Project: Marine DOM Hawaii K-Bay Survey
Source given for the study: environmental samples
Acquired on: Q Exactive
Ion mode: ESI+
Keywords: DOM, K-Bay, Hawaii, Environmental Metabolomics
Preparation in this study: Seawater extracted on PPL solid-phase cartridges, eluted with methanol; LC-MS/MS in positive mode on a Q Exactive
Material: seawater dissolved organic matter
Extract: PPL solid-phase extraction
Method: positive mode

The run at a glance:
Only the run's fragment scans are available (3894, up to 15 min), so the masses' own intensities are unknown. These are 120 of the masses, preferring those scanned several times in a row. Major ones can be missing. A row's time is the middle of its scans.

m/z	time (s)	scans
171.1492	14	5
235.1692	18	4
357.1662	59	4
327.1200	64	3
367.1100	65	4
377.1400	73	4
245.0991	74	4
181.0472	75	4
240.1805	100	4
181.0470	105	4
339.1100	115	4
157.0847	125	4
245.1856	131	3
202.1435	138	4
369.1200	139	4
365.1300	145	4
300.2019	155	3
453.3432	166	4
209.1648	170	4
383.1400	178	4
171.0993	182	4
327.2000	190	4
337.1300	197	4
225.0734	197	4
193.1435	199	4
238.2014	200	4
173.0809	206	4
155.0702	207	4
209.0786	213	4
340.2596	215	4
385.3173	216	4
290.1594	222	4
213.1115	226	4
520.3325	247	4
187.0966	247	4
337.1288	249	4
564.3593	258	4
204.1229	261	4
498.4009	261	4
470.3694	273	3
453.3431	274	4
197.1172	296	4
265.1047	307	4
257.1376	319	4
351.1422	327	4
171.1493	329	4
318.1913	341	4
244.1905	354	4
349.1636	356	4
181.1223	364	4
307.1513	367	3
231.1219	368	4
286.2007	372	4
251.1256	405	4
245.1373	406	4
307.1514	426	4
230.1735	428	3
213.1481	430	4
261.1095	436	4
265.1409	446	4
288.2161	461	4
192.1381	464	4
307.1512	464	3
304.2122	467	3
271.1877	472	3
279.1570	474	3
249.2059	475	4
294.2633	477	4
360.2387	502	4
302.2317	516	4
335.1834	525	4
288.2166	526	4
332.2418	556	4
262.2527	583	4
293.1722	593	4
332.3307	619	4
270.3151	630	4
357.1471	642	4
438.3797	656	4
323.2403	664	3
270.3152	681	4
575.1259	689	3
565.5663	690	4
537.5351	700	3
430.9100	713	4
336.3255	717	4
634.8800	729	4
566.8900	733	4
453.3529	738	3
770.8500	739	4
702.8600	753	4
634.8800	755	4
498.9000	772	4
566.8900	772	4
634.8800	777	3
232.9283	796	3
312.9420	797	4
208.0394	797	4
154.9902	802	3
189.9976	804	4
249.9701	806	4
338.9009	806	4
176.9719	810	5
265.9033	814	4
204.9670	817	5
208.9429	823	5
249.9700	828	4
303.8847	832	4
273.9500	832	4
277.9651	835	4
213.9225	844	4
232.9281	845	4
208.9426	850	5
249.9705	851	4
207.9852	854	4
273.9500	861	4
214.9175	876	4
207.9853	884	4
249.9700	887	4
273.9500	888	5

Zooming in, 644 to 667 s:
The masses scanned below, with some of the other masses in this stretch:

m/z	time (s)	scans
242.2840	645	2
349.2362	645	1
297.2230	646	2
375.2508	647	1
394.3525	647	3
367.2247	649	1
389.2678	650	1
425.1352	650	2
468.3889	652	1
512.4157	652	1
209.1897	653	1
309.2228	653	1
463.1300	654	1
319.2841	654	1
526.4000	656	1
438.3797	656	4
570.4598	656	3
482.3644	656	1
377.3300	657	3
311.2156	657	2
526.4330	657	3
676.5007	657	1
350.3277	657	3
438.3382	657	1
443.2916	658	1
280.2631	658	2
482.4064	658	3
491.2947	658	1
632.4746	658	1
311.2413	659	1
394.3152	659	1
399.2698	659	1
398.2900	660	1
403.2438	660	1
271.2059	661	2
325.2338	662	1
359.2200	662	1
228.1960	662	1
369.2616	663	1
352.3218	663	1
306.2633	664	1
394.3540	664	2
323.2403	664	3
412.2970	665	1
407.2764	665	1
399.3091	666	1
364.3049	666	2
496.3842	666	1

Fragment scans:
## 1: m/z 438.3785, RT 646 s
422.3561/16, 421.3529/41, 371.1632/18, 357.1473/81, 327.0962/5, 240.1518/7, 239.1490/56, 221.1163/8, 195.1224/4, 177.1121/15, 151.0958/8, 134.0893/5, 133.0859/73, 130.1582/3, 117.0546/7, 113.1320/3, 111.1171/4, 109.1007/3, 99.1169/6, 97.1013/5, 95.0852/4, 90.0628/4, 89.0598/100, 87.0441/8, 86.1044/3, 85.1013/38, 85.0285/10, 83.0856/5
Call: Likely formula C23H48O6 ([M+NH4]+, ion C23H52NO6+). Confidence 0.99. Likely class: Organooxygen compounds.
Peak formulas, by exact mass: m/z 83.0856 C6H11+; m/z 85.0285 C4H5O2+; m/z 85.1013 C6H13+; m/z 87.0441 C4H7O2+; m/z 97.1013 C7H13+; m/z 99.1169 C7H15+; m/z 111.1171 C8H15+; m/z 117.0546 C5H9O3+; m/z 151.0958 C6H15O4+; m/z 195.1224 C8H19O5+; m/z 239.1490 C10H23O6+ (loss of C13H29N); m/z 421.3529 C23H49O6+ (loss of NH3)

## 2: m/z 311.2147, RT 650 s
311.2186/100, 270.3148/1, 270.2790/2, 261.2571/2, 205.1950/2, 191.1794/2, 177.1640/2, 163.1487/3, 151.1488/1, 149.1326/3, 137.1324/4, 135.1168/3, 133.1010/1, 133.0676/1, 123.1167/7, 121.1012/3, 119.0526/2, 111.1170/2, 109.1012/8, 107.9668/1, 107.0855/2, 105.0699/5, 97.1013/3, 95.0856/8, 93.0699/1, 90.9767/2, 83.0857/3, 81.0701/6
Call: Ranked ion formulas (unconfirmed): C17H31N2OS+, score 0.14. Low-mass fragments fit 163.1487 C12H19+, 151.1488 C11H19+, 149.1326 C11H17+, 137.1324 C10H17+, 135.1168 C10H15+, 133.1010 C10H13+, 123.1167 C9H15+, 121.1012 C9H13+, 111.1170 C8H15+, 109.1012 C8H13+, 107.0855 C8H11+, 105.0699 C8H9+, 97.1013 C7H13+, 95.0856 C7H11+, 93.0699 C7H9+, 83.0857 C6H11+, 81.0701 C6H9+.

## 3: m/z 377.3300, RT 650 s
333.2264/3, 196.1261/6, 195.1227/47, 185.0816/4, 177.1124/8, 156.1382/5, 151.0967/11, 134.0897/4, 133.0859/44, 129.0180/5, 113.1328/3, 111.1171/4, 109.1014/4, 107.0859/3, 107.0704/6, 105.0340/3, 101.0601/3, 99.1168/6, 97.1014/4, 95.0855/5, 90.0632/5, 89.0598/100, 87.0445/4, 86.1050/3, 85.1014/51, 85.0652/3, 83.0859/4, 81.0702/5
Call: Low-mass fragments fit 107.0704 C4H11O3+, 99.1168 C7H15+, 89.0598 C4H9O2+, 85.1014 C6H13+, 81.0702 C6H9+. Possible markers: 89.0598 (polyethylene glycol unit).

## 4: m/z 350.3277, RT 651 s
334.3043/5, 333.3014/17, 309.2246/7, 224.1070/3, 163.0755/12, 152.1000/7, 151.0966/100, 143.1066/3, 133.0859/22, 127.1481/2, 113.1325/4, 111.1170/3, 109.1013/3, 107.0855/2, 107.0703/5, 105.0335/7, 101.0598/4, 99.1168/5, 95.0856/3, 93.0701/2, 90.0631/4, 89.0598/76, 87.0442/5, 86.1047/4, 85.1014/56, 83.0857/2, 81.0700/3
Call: Likely formula C19H40O4 ([M+NH4]+, ion C19H44NO4+). Confidence 0.89. Likely class: Organooxygen compounds.
Peak formulas, by exact mass: m/z 85.1014 C6H13+; m/z 87.0442 C4H7O2+; m/z 99.1168 C7H15+; m/z 107.0703 C4H11O3+; m/z 113.1325 C8H17+; m/z 151.0966 C6H15O4+ (loss of C13H29N); m/z 333.3014 C19H41O4+ (loss of NH3)
Candidates for C19H40O4 [M+NH4]+, with the chance of each: 2-[2-(2-tridecoxyethoxy)ethoxy]ethanol, CCCCCCCCCCCCCOCCOCCOCCO 0.50; 2-[2-(2-tridecan-2-yloxyethoxy)ethoxy]ethanol, CCCCCCCCCCCC(C)OCCOCCOCCO 0.09; something else 0.41

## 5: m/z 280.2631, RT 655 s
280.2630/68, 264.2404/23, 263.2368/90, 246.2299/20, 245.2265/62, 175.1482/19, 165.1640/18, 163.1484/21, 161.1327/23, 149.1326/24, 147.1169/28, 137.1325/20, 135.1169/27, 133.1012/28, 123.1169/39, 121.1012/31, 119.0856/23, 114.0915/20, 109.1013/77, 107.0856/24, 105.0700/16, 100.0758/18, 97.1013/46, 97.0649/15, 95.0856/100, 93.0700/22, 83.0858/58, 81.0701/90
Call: Likely the lipid FA 18:2 amide (C18H33NO, [M+H]+). Confidence 0.79.
Peak formulas, by exact mass: m/z 81.0701 C6H9+ (loss of C12H25NO); m/z 83.0858 C6H11+ (loss of C12H23NO); m/z 93.0700 C7H9+ (loss of C11H25NO); m/z 95.0856 C7H11+ (loss of C11H23NO); m/z 97.0649 C6H9O+ (loss of C12H25N); m/z 97.1013 C7H13+ (loss of C11H21NO); m/z 100.0758 C5H10NO+ (loss of C13H24); m/z 105.0700 C8H9+; m/z 107.0856 C8H11+ (loss of C10H23NO); m/z 109.1013 C8H13+ (loss of C10H21NO); m/z 114.0915 C6H12NO+ (loss of C12H22); m/z 119.0856 C9H11+; m/z 121.1012 C9H13+ (loss of C9H21NO); m/z 123.1169 C9H15+ (loss of C9H19NO); m/z 133.1012 C10H13+; m/z 135.1169 C10H15+ (loss of C8H19NO); m/z 137.1325 C10H17+ (loss of C8H17NO); m/z 147.1169 C11H15+; m/z 149.1326 C11H17+ (loss of C7H17NO); m/z 163.1484 C12H19+ (loss of C6H15NO); m/z 165.1640 C12H21+ (loss of C6H13NO); m/z 245.2265 C18H29+ (loss of H2O + NH3); m/z 263.2368 C18H31O+ (loss of NH3); m/z 280.2630 C18H34NO+ precursor

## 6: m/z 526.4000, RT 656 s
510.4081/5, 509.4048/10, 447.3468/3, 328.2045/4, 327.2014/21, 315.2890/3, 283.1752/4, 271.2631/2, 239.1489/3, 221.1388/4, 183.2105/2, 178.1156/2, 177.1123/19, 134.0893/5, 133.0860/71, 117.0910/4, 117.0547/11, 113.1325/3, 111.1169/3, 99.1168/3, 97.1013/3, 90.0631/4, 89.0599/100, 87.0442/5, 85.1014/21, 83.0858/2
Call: Low-mass fragments fit 117.0547 C5H9O3+, 89.0599 C4H9O2+, 85.1014 C6H13+. Possible markers: 89.0599 (polyethylene glycol unit).

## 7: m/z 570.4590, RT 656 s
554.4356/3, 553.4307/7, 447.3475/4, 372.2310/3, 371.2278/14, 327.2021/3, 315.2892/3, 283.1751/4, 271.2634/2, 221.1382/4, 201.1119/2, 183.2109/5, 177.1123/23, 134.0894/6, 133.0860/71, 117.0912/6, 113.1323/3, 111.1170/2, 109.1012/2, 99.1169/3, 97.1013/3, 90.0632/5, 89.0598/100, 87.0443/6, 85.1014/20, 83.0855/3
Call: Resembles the [M+NH4]+ spectrum of Polidocanol (CCCCCCCCCCCCOCCOCCOCCOCCOCCOCCOCCOCCOCCO, m/z 600.4681); the precursor differs by -CH2O. That gives C29H60O9 ([M+NH4]+). The scaffold is a hypothesis.
Peak formulas, by exact mass: m/z 83.0855 C6H11+; m/z 85.1014 C6H13+; m/z 87.0443 C4H7O2+; m/z 89.0598 C4H9O2+; m/z 97.1013 C7H13+; m/z 99.1169 C7H15+; m/z 111.1170 C8H15+; m/z 113.1323 C8H17+; m/z 117.0912 C6H13O2+; m/z 133.0860 C6H13O3+; m/z 177.1123 C8H17O4+; m/z 183.2109 C13H27+; m/z 221.1382 C10H21O5+; m/z 271.2634 C17H35O2+; m/z 283.1751 C12H27O7+; m/z 327.2021 C14H31O8+; m/z 371.2278 C16H35O9+ (loss of C13H29N); m/z 553.4307 C29H61O9+ (loss of NH3)

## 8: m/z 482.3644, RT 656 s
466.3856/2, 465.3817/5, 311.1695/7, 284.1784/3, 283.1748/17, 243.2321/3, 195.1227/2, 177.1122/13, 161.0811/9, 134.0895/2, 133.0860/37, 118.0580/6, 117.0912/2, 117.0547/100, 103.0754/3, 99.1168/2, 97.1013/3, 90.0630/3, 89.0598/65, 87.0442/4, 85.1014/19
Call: Low-mass fragments fit 117.0547 C5H9O3+, 89.0598 C4H9O2+, 85.1014 C6H13+. Possible markers: 89.0598 (polyethylene glycol unit).

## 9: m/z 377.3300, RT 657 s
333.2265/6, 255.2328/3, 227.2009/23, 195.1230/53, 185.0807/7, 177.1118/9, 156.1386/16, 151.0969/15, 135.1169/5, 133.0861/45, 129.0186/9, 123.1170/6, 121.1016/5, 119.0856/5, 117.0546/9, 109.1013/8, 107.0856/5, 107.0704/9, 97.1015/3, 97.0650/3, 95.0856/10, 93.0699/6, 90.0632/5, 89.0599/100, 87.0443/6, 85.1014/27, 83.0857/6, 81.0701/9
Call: Low-mass fragments fit 156.1386 C9H18NO+, 135.1169 C10H15+, 123.1170 C9H15+, 121.1016 C9H13+, 119.0856 C9H11+, 117.0546 C5H9O3+, 109.1013 C8H13+, 107.0856 C8H11+, 107.0704 C4H11O3+, 95.0856 C7H11+, 93.0699 C7H9+, 89.0599 C4H9O2+, 87.0443 C4H7O2+, 85.1014 C6H13+, 83.0857 C6H11+, 81.0701 C6H9+. Possible markers: 89.0599 (polyethylene glycol unit).

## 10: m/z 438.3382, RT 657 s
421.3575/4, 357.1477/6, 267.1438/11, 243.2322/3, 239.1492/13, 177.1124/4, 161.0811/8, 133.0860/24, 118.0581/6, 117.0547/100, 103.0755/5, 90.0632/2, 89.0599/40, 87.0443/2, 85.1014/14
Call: Low-mass fragments fit 117.0547 C5H9O3+, 89.0599 C4H9O2+, 85.1014 C6H13+. Possible markers: 89.0599 (polyethylene glycol unit).

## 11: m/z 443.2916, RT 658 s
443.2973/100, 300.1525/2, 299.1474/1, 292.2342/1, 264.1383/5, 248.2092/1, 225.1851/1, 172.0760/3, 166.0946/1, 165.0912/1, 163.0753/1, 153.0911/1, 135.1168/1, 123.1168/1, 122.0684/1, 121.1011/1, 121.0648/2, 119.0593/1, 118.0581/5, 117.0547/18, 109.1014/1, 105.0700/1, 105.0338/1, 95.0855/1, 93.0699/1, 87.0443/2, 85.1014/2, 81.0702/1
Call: Low-mass fragments fit 117.0547 C5H9O3+, 109.1014 C8H13+, 95.0855 C7H11+, 87.0443 C4H7O2+, 85.1014 C6H13+, 81.0702 C6H9+.

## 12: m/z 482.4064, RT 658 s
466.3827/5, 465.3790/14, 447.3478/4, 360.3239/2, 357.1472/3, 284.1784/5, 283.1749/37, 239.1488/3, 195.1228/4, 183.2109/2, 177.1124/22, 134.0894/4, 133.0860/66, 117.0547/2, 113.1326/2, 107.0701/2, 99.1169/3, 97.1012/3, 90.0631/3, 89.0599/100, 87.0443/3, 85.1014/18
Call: Likely formula C25H52O7 ([M+NH4]+, ion C25H56NO7+). Confidence 0.86. Likely class: Organooxygen compounds.
Peak formulas, by exact mass: m/z 85.1014 C6H13+; m/z 195.1228 C8H19O5+; m/z 283.1749 C12H27O7+ (loss of C13H29N); m/z 465.3790 C25H53O7+ (loss of NH3)
Candidates for C25H52O7 [M+NH4]+, with the chance of each: CCCCCCCCCCCCCOCCOCCOCCOCCOCCOCCO 0.27; CCCCCCCCCCCC(C)OCCOCCOCCOCCOCCOCCO (in silico) 0.08; something else 0.65

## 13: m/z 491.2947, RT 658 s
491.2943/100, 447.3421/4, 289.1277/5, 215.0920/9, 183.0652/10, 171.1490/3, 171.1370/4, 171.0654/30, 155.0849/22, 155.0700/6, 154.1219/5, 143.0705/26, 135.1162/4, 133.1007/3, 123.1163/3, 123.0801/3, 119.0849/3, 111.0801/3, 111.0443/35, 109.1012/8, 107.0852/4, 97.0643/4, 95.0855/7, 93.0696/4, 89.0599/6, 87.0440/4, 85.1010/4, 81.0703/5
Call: Low-mass fragments fit 155.0849 C12H11+, 143.0705 C7H11O3+, 135.1162 C10H15+, 133.1007 C10H13+, 123.1163 C9H15+, 119.0849 C9H11+, 111.0443 C6H7O2+, 109.1012 C8H13+, 107.0852 C8H11+, 95.0855 C7H11+, 93.0696 C7H9+, 89.0599 C4H9O2+, 87.0440 C4H7O2+, 85.1010 C6H13+, 81.0703 C6H9+. Possible markers: 89.0599 (polyethylene glycol unit).

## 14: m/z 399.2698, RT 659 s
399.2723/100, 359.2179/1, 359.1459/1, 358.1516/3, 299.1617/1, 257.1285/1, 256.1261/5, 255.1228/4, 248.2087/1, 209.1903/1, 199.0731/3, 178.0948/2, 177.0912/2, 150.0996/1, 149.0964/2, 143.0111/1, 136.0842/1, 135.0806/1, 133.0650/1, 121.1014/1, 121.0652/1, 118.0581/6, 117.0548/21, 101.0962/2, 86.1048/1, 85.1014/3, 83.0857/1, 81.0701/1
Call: Likely formula C20H40O6 ([M+Na]+, ion C20H40NaO6+). This ion alone may not settle the call. Confidence 0.82.
Peak formulas, by exact mass: m/z 83.0857 C6H11+; m/z 85.1014 C6H13+; m/z 101.0962 C6H13O+; m/z 117.0548 C5H9O3+; m/z 121.0652 C8H9O+; m/z 121.1014 C9H13+; m/z 133.0650 C9H9O+; m/z 135.0806 C9H11O+; m/z 149.0964 C10H13O+; m/z 177.0912 C11H13O2+; m/z 209.1903 C14H25O+; m/z 399.2723 C20H40NaO6+ precursor

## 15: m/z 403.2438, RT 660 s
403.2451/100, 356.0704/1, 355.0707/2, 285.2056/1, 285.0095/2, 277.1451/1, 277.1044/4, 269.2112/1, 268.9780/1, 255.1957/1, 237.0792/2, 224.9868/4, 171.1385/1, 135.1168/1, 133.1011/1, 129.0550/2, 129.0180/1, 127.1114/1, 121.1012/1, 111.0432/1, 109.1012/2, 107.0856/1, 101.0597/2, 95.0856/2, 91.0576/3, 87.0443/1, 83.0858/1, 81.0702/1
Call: Likely formula C22H36O5 ([M+Na]+, ion C22H36NaO5+). This ion alone may not settle the call. Confidence 0.84.
Peak formulas, by exact mass: m/z 81.0702 C6H9+; m/z 83.0858 C6H11+; m/z 87.0443 C4H7O2+; m/z 95.0856 C7H11+; m/z 101.0597 C5H9O2+; m/z 107.0856 C8H11+; m/z 109.1012 C8H13+; m/z 111.0432 C6H7O2+; m/z 121.1012 C9H13+; m/z 127.1114 C8H15O+; m/z 129.0180 C5H5O4+; m/z 129.0550 C6H9O3+; m/z 133.1011 C10H13+; m/z 135.1168 C10H15+; m/z 171.1385 C10H19O2+; m/z 255.1957 C15H27O3+ (loss of C7H9NaO2); m/z 269.2112 C16H29O3+ (loss of C6H7NaO2); m/z 277.1044 C13H18NaO5+ (loss of C9H18); m/z 277.1451 C16H21O4+; m/z 285.2056 C16H29O4+ (loss of C6H7NaO); m/z 403.2451 C22H36NaO5+ precursor

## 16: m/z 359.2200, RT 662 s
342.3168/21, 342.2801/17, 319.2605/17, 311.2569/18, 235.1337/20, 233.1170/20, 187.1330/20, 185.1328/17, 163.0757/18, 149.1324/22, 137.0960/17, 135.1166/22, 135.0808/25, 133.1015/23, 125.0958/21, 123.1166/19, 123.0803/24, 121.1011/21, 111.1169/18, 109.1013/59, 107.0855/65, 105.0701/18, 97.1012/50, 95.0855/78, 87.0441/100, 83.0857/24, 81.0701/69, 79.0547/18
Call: Ranked ion formulas (unconfirmed): C22H31O4+, score 0.33. Low-mass fragments fit 149.1324 C11H17+, 135.1166 C10H15+, 135.0808 C9H11O+, 133.1015 C10H13+, 123.1166 C9H15+, 121.1011 C9H13+, 111.1169 C8H15+, 109.1013 C8H13+, 107.0855 C8H11+, 105.0701 C8H9+, 97.1012 C7H13+, 95.0855 C7H11+, 87.0441 C4H7O2+, 83.0857 C6H11+, 81.0701 C6H9+, 79.0547 C6H7+.

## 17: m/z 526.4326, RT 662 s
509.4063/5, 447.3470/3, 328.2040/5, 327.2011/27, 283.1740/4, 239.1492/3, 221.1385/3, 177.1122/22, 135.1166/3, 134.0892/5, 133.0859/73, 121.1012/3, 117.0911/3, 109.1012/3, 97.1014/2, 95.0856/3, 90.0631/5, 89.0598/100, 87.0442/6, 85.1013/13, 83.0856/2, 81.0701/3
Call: Likely formula C27H56O8 ([M+NH4]+, ion C27H60NO8+). Confidence 0.96. Likely class: Organooxygen compounds.
Peak formulas, by exact mass: m/z 85.1013 C6H13+; m/z 87.0442 C4H7O2+; m/z 327.2011 C14H31O8+ (loss of C13H29N); m/z 509.4063 C27H57O8+ (loss of NH3)
Candidates for C27H56O8 [M+NH4]+, with the chance of each: CCCCCCCCCCCCCOCCOCCOCCOCCOCCOCCOCCO 0.19; CCCCCCCCCCCC(C)OCCOCCOCCOCCOCCOCCOCCO (in silico) 0.10; something else 0.71

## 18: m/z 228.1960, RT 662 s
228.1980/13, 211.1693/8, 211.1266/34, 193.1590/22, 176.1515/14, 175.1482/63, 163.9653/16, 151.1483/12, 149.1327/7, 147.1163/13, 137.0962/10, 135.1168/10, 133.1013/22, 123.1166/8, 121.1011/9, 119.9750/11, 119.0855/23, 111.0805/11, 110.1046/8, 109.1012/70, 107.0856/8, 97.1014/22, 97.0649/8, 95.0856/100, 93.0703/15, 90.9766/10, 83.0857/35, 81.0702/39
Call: Composition C13H26NO2+; not identified further. Confidence 1.00. Likely class: Fatty Acyls.
Peak formulas, by exact mass: m/z 81.0702 C6H9+ (loss of C7H17NO2); m/z 83.0857 C6H11+ (loss of C7H15NO2); m/z 93.0703 C7H9+; m/z 95.0856 C7H11+ (loss of C6H15NO2); m/z 97.0649 C6H9O+ (loss of C7H17NO); m/z 97.1014 C7H13+ (loss of C6H13NO2); m/z 107.0856 C8H11+; m/z 109.1012 C8H13+ (loss of C5H13NO2); m/z 111.0805 C7H11O+ (loss of C6H15NO); m/z 119.0855 C9H11+; m/z 121.1011 C9H13+; m/z 123.1166 C9H15+ (loss of C4H11NO2); m/z 133.1013 C10H13+; m/z 135.1168 C10H15+; m/z 147.1163 C11H15+; m/z 149.1327 C11H17+; m/z 151.1483 C11H19+ (loss of C2H7NO2); m/z 175.1482 C13H19+ (loss of 2 H2O + NH3); m/z 193.1590 C13H21O+ (loss of H2O + NH3); m/z 211.1693 C13H23O2+ (loss of NH3); m/z 228.1980 C13H26NO2+ precursor

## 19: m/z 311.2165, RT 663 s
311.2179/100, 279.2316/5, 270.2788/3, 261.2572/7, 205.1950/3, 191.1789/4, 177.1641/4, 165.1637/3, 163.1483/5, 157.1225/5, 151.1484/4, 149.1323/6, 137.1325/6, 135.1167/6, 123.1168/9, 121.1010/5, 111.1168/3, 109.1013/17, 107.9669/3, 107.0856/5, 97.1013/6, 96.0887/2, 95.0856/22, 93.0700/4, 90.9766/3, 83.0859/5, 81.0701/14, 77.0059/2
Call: Low-mass fragments fit 165.1637 C12H21+, 163.1483 C12H19+, 151.1484 C11H19+, 149.1323 C11H17+, 137.1325 C10H17+, 135.1167 C10H15+, 123.1168 C9H15+, 121.1010 C9H13+, 111.1168 C8H15+, 109.1013 C8H13+, 107.0856 C8H11+, 97.1013 C7H13+, 95.0856 C7H11+, 93.0700 C7H9+, 83.0859 C6H11+, 81.0701 C6H9+.

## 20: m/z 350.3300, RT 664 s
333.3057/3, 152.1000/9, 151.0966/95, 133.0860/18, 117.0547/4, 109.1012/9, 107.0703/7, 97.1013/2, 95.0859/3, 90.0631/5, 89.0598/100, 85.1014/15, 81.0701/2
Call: Low-mass fragments fit 109.1012 C8H13+, 107.0703 C4H11O3+, 89.0598 C4H9O2+, 85.1014 C6H13+. Possible markers: 89.0598 (polyethylene glycol unit).

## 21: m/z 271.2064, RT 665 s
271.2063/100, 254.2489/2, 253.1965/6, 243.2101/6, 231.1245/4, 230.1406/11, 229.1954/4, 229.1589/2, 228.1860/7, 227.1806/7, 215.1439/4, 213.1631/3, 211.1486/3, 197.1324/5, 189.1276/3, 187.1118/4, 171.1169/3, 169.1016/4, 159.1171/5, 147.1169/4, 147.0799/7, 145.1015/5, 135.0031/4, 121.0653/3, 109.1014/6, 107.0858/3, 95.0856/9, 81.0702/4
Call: Ion formula probably C19H27O+. Confidence 0.84.
Peak formulas, by exact mass: m/z 81.0702 C6H9+ (loss of C13H18O); m/z 95.0856 C7H11+ (loss of C12H16O); m/z 107.0858 C8H11+ (loss of C11H16O); m/z 109.1014 C8H13+ (loss of C11H14O); m/z 121.0653 C8H9O+ (loss of C11H18); m/z 145.1015 C11H13+ (loss of C8H14O); m/z 147.0799 C10H11O+ (loss of C9H16); m/z 147.1169 C11H15+ (loss of C8H12O); m/z 159.1171 C12H15+ (loss of C7H12O); m/z 169.1016 C13H13+ (loss of C6H14O); m/z 171.1169 C13H15+ (loss of C6H12O); m/z 187.1118 C13H15O+ (loss of C6H12); m/z 189.1276 C13H17O+ (loss of C6H10); m/z 197.1324 C15H17+ (loss of C4H10O); m/z 211.1486 C16H19+ (loss of C3H8O); m/z 213.1631 C16H21+ (loss of C3H6O); m/z 215.1439 C15H19O+ (loss of C4H8); m/z 227.1806 C17H23+ (loss of C2H4O); m/z 229.1589 C16H21O+ (loss of C3H6); m/z 229.1954 C17H25+ (loss of C2H2O); m/z 243.2101 C18H27+ (loss of CO); m/z 253.1965 C19H25+ (loss of H2O); m/z 271.2063 C19H27O+ precursor

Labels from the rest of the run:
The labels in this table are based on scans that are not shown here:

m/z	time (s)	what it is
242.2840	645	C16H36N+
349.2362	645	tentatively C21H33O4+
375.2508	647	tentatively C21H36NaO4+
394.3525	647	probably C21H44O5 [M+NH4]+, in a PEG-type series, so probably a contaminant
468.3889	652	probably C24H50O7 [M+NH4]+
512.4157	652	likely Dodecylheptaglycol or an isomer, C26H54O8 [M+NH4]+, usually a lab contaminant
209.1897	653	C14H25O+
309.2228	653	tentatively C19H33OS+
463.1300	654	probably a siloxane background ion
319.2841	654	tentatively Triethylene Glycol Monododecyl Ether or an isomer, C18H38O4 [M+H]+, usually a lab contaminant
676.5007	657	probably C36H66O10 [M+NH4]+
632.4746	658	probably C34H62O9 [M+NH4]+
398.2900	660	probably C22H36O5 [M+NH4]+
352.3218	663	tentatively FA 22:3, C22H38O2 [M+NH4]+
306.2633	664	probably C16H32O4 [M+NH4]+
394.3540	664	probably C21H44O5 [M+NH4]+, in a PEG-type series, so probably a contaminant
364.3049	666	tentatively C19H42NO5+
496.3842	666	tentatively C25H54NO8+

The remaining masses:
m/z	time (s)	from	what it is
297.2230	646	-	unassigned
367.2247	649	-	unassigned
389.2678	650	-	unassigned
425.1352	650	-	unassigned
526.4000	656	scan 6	unassigned
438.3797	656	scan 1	probably C23H48O6 [M+NH4]+, in a PEG-type series, so probably a contaminant
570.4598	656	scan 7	probably C29H60O9 [M+NH4]+, in a PEG-type series, so probably a contaminant
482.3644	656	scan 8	unassigned
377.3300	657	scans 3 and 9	unassigned
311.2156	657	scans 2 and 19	unassigned
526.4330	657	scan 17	probably C27H56O8 [M+NH4]+, in a PEG-type series, so probably a contaminant
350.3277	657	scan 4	probably C19H40O4 [M+NH4]+, in a PEG-type series, so probably a contaminant
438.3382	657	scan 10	unassigned
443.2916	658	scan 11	unassigned
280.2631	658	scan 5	likely FA 18:2 amide, C18H33NO [M+H]+
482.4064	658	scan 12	probably C25H52O7 [M+NH4]+, in a PEG-type series, so probably a contaminant
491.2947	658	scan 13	unassigned
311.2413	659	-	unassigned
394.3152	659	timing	probably [M+NH4]+ of the molecule that gives 399.2698 (C20H40O6)
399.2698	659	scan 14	probably C20H40O6 [M+Na]+
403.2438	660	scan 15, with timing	probably [M+Na]+ of the molecule that gives 398.2900 (C22H36O5)
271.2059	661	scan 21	tentatively C19H27O+
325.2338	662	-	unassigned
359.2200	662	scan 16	unassigned
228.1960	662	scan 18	C13H26NO2+
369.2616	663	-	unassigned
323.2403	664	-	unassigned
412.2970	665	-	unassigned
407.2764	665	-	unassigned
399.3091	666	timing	probably [M+Na]+ of the molecule that gives 394.3540 (C21H44O5), in a PEG-type series, so probably a contaminant

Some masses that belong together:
- At 659 s, 2 masses probably come from one molecule, C20H40O6: 399.2698 [M+Na]+ and 394.3152 [M+NH4]+.
- At 660 s, 2 masses probably come from one molecule, C22H36O5: 398.2900 [M+NH4]+ and 403.2438 [M+Na]+.
- At 664 s, 2 masses probably come from one molecule, C21H44O5, in a PEG-type series, so probably a contaminant: 394.3540 [M+NH4]+ and 399.3091 [M+Na]+.